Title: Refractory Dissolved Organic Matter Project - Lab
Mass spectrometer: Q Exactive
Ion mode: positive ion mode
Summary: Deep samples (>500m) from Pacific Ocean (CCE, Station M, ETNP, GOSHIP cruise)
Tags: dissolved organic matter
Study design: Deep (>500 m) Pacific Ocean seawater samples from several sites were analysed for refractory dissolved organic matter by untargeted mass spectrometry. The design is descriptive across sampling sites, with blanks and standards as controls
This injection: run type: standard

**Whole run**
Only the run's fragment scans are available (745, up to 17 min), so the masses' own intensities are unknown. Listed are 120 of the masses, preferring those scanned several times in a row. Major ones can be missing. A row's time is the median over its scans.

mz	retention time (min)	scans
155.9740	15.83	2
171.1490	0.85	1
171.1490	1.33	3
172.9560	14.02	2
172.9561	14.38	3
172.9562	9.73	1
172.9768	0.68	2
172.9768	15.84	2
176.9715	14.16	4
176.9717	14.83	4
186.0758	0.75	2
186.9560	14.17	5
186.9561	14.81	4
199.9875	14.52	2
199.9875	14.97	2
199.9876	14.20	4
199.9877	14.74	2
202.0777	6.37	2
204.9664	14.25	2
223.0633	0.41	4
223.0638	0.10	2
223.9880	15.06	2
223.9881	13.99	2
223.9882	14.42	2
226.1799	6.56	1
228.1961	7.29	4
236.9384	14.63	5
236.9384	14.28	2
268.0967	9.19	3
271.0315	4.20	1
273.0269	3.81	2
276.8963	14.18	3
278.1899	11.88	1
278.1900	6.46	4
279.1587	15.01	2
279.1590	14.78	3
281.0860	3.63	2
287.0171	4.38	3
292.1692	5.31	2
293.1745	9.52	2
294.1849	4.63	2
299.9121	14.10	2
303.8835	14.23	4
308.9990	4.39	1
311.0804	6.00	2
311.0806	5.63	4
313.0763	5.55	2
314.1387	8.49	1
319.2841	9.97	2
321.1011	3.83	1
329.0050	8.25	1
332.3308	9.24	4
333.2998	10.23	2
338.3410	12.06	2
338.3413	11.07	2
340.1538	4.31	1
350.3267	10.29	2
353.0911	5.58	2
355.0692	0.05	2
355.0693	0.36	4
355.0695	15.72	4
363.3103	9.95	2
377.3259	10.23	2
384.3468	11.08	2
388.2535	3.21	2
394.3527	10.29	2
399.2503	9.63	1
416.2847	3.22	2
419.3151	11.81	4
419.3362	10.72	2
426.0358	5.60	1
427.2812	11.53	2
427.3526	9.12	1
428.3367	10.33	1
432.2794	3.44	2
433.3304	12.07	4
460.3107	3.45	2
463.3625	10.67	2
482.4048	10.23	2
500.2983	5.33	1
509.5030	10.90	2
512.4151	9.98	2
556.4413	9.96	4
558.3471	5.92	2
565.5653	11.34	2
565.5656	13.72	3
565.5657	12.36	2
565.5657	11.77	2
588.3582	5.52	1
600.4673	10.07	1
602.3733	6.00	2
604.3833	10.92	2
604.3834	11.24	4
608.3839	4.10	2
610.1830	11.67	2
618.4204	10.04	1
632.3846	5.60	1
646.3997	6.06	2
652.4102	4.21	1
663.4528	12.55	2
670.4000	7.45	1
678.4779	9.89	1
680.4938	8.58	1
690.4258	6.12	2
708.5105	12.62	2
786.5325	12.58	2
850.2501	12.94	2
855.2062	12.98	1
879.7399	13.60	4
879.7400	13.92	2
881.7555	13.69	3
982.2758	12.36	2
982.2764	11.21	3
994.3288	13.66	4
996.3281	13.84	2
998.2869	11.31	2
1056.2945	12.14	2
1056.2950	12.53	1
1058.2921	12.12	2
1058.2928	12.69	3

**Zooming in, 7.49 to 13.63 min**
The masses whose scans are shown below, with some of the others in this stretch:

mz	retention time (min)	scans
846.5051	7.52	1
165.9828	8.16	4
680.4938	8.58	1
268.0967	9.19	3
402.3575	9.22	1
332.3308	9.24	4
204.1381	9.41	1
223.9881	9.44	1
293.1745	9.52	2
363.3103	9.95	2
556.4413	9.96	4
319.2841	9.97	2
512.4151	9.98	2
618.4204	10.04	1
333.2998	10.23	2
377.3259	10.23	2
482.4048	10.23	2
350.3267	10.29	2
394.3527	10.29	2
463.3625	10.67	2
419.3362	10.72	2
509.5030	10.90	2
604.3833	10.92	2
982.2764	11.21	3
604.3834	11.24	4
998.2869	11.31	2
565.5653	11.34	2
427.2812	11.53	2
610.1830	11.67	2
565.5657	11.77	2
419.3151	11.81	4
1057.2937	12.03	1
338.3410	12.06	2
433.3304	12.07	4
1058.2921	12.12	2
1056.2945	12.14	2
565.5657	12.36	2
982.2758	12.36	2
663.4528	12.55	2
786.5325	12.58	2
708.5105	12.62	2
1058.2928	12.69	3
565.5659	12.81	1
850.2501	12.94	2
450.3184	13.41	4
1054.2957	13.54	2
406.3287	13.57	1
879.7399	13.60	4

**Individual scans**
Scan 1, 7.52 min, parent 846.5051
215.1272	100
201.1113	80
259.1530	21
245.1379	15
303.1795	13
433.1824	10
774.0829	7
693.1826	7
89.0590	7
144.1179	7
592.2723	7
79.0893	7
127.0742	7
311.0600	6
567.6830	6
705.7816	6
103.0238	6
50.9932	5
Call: C39H76NO18+; most likely C39H72O18 as [M+NH4]+. No structure assigned.
Possible structures for C39H72O18 [M+NH4]+ (probability):
0.22 O=C(O)CCCCCCCC(=O)OCCOCCOCCOCCOCCOCCOCCOCCOCCOCCOCCOC(=O)CCCCCCC(=O)O (in silico)
0.78 none of these
Peak formulas, by exact mass:
89.0590 C4H9O2+
127.0742 C7H11O2+
201.1113 C10H17O4+
215.1272 C11H19O4+
245.1379 C12H21O5+
259.1530 C13H23O5+
303.1795 C15H27O6+
311.0600 C10H15O11+
433.1824 C23H29O8+

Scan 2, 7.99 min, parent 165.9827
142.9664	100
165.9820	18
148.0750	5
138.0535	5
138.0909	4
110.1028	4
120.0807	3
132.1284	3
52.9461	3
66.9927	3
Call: Reads as inorganic or metal-containing ion.

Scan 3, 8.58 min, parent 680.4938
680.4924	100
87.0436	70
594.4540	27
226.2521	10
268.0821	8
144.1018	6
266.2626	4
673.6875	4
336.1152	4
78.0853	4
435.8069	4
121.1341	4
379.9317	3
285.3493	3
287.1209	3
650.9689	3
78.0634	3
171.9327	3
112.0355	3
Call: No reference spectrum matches. No confident formula. Fragments with one fitting formula: 144.1018 C7H14NO2+, 87.0436 C4H7O2+.

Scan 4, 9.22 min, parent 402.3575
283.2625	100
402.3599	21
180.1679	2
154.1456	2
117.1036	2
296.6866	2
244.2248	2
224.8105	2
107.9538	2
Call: The ion is C23H48NO4+. A better scan would help confirm this.
Peak formulas, by exact mass:
283.2625 C18H35O2+
402.3599 C23H48NO4+ (precursor)

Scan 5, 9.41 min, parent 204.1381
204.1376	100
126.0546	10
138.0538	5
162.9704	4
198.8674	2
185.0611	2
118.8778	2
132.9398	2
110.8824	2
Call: Ion formula probably C13H18NO+.

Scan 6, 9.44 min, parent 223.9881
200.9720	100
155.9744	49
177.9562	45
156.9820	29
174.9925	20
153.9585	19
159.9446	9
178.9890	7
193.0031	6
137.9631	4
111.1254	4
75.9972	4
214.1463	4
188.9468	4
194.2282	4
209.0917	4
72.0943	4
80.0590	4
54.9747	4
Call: Reads as inorganic or metal-containing ion.

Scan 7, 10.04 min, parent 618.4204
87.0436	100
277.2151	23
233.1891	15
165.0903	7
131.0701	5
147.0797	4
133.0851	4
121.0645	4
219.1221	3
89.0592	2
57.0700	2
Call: Tentatively CCCCCCCCc1ccc(OCCOCCOCCOCCOCCOCCOCCOCCOC(C)=O)cc1 or a related isomer (C32H56O10, [M+NH4]+).
Possible structures for C32H56O10 [M+NH4]+ (probability):
0.21 CCCCCCCCc1ccc(OCCOCCOCCOCCOCCOCCOCCOCCOC(C)=O)cc1
0.05 CC(=O)OCCOCCOCCOCCOCCOCCOCCOCCOc1ccc(C(C)(C)CC(C)(C)C)cc1 (in silico)
0.74 none of these
Peak formulas, by exact mass:
87.0436 C4H7O2+
121.0645 C8H9O+
131.0701 C6H11O3+
133.0851 C6H13O3+
147.0797 C10H11O+
165.0903 C10H13O2+
233.1891 C16H25O+
277.2151 C18H29O2+

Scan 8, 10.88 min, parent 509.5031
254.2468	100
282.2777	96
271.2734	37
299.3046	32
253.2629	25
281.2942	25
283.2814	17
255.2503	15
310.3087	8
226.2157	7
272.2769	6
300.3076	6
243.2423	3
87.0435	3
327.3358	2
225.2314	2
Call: Tentatively N-[2-(tetradecanoylamino)ethyl]hexadecanamide, CCCCCCCCCCCCCCCC(=O)NCCNC(=O)CCCCCCCCCCCCC or a related isomer (C32H64N2O2, [M+H]+). Class: Fatty Acyls.
Possible structures for C32H64N2O2 [M+H]+ (probability):
0.32 N-[2-(tetradecanoylamino)ethyl]hexadecanamide, CCCCCCCCCCCCCCCC(=O)NCCNC(=O)CCCCCCCCCCCCC
0.68 none of these
Peak formulas, by exact mass:
226.2157 C14H28NO+
253.2629 C16H33N2+
254.2468 C16H32NO+
271.2734 C16H35N2O+
281.2942 C18H37N2+
282.2777 C18H36NO+
299.3046 C18H39N2O+
310.3087 C20H40NO+

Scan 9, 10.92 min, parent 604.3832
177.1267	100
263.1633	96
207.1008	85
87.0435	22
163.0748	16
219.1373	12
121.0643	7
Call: [M+NH4]+ of C34H50O8, probably Cc1cc(CCC(=O)OCCOCCOCCOC(=O)CCc2cc(C)c(O)c(C(C)(C)C)c2)cc(C(C)(C)C)c1O. Class: Benzene and substituted derivatives.
Possible structures for C34H50O8 [M+NH4]+ (probability):
0.85 Cc1cc(CCC(=O)OCCOCCOCCOC(=O)CCc2cc(C)c(O)c(C(C)(C)C)c2)cc(C(C)(C)C)c1O
0.15 none of these
Peak formulas, by exact mass:
87.0435 C4H7O2+
121.0643 C8H9O+
163.0748 C10H11O2+
177.1267 C12H17O+ (piece *Cc1cc(C)c(O)c(C(C)(C)C)c1)
207.1008 C12H15O3+
219.1373 C14H19O2+ (piece *C(=O)CCc1cc(C)c(O)c(C(C)(C)C)c1)
263.1633 C16H23O3+ (piece *CCOC(=O)CCc1cc(C)c(O)c(C(C)(C)C)c1)

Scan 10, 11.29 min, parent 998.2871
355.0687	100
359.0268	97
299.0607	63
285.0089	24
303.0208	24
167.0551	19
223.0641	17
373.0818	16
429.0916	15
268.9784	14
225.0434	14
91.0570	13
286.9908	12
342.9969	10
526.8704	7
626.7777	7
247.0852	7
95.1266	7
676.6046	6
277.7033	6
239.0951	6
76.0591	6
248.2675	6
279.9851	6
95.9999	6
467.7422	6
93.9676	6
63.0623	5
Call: Reads as siloxane background ion.

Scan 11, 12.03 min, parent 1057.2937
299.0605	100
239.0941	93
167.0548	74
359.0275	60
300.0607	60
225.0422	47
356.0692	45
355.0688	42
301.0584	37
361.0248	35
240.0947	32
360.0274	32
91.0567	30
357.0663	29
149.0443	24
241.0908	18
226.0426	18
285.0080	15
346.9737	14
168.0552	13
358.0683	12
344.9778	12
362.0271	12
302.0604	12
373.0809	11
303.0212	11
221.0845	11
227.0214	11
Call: Reads as siloxane background ion.

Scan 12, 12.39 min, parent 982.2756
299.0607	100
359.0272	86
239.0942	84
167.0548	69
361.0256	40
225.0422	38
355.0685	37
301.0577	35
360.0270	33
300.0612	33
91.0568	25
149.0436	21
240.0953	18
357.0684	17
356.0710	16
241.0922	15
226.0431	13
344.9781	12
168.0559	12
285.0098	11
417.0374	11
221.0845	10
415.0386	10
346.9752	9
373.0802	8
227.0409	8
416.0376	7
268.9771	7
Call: Reads as siloxane background ion.

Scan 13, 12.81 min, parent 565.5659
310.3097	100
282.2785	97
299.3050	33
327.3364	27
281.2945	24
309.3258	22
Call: [M+H]+ of C36H72N2O2; probably N-[2-(hexadecanoylamino)ethyl]octadecanamide, CCCCCCCCCCCCCCCCCC(=O)NCCNC(=O)CCCCCCCCCCCCCCC or a near isomer. Class: Fatty Acyls.
Peak formulas, by exact mass:
281.2945 C18H37N2+
282.2785 C18H36NO+
299.3050 C18H39N2O+
309.3258 C20H41N2+
310.3097 C20H40NO+
327.3364 C20H43N2O+

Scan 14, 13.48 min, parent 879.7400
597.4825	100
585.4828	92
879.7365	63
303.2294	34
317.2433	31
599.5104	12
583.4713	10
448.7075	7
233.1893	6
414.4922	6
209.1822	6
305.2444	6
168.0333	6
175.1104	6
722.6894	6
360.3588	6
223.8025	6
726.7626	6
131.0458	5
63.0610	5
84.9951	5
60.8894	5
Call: Ion formula probably C55H100NaO6+.
Peak formulas, by exact mass:
131.0458 C7H8NaO+
175.1104 C12H15O+
233.1893 C16H25O+
303.2294 C18H32NaO2+
305.2444 C18H34NaO2+
317.2433 C19H34NaO2+
583.4713 C38H63O4+
585.4828 C36H66NaO4+
597.4825 C37H66NaO4+
879.7365 C55H100NaO6+ (precursor)

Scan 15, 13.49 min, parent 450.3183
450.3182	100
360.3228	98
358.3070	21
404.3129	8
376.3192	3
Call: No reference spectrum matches. Tentative formulas, best first: C24H45NNaO5+, score 0.13.

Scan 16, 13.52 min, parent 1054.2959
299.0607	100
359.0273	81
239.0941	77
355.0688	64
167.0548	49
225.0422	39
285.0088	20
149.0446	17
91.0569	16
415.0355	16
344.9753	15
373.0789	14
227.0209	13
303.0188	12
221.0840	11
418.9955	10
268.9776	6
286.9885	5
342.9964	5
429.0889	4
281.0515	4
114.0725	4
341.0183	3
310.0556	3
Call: Reads as siloxane background ion.

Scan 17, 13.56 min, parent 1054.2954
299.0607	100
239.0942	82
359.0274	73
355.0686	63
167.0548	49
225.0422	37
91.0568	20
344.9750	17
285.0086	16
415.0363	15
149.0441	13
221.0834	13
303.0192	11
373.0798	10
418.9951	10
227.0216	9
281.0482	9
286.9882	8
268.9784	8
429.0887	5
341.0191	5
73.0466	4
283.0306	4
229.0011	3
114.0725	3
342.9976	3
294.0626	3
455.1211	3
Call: Reads as siloxane background ion.

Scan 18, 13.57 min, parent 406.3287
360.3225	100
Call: Ion formula probably C23H45NNaO3+.
Possible structures for C23H45NO3 [M+Na]+ (probability):
0.07 Serinolamide A, CCCCCCCCCCCCCC=CCCC(=O)N(C)C(CO)COC
0.04 11-(dodecanoylamino)undecanoic acid, CCCCCCCCCCCC(=O)NCCCCCCCCCCC(=O)O
0.89 none of these
Peak formulas, by exact mass:
360.3225 C22H43NNaO+ (loss of CH2O2)

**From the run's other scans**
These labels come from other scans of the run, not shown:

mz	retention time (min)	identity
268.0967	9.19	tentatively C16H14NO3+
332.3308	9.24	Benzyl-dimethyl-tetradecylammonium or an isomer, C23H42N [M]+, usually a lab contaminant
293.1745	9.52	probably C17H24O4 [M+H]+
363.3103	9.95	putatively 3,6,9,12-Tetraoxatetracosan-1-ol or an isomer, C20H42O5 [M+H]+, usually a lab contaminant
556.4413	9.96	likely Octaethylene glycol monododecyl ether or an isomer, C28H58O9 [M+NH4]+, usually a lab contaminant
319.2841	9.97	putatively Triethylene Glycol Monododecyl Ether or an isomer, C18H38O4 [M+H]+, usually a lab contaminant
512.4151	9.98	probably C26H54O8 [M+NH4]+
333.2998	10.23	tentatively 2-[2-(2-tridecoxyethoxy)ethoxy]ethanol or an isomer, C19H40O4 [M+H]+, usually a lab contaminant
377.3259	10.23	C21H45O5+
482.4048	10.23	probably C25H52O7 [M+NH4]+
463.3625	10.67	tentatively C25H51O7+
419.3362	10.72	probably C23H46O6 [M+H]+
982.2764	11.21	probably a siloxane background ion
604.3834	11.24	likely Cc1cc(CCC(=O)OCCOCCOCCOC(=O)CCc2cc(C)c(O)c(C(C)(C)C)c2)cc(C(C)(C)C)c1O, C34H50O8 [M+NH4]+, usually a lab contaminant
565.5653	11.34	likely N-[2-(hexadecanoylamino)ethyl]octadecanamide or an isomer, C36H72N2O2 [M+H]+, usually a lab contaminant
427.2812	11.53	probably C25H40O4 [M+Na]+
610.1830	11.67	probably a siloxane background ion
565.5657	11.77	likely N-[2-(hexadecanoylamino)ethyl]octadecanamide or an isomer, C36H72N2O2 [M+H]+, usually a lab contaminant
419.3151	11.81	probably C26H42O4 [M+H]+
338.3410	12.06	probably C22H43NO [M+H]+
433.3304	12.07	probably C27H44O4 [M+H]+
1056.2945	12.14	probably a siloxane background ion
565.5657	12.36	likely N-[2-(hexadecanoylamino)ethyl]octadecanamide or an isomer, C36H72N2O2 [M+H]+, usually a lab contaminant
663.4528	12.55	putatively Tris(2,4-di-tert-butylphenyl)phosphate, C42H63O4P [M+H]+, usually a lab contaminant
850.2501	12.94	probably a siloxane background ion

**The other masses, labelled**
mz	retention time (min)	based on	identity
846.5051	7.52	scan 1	probably C39H72O18 [M+NH4]+
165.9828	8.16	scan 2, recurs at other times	probably an inorganic or metal-containing ion (perhaps background, or a peak's tail)
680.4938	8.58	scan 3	not assigned
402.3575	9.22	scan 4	probably C23H48NO4+
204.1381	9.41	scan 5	tentatively C13H18NO+
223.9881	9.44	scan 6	probably an inorganic or metal-containing ion
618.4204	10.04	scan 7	tentatively CCCCCCCCc1ccc(OCCOCCOCCOCCOCCOCCOCCOCCOC(C)=O)cc1 or an isomer, C32H56O10 [M+NH4]+, usually a lab contaminant
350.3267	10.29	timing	probably [M+NH4]+ of the molecule that gives 333.2998 (tentatively 2-[2-(2-tridecoxyethoxy)ethoxy]ethanol or an isomer), usually a lab contaminant
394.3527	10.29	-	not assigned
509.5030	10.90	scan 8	tentatively N-[2-(tetradecanoylamino)ethyl]hexadecanamide or an isomer, C32H64N2O2 [M+H]+, usually a lab contaminant
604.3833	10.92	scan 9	likely Cc1cc(CCC(=O)OCCOCCOCCOC(=O)CCc2cc(C)c(O)c(C(C)(C)C)c2)cc(C(C)(C)C)c1O, C34H50O8 [M+NH4]+, usually a lab contaminant
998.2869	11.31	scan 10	probably a siloxane background ion
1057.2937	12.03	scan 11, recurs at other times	probably a siloxane background ion (perhaps background, or a peak's tail)
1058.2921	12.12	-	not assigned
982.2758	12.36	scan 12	probably a siloxane background ion
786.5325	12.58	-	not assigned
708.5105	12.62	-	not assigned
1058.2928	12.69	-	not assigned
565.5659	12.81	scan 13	likely N-[2-(hexadecanoylamino)ethyl]octadecanamide or an isomer, C36H72N2O2 [M+H]+, usually a lab contaminant
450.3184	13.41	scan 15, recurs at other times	not assigned (perhaps background, or a peak's tail)
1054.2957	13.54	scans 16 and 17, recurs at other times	probably a siloxane background ion (perhaps background, or a peak's tail)
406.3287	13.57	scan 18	tentatively C23H45NNaO3+
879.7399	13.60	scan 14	tentatively C55H100NaO6+

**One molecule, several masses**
- At 10.23 min, 2 masses probably come from one molecule, tentatively 2-[2-(2-tridecoxyethoxy)ethoxy]ethanol or an isomer (C19H40O4), usually a lab contaminant: 333.2998 [M+H]+ and 350.3267 [M+NH4]+.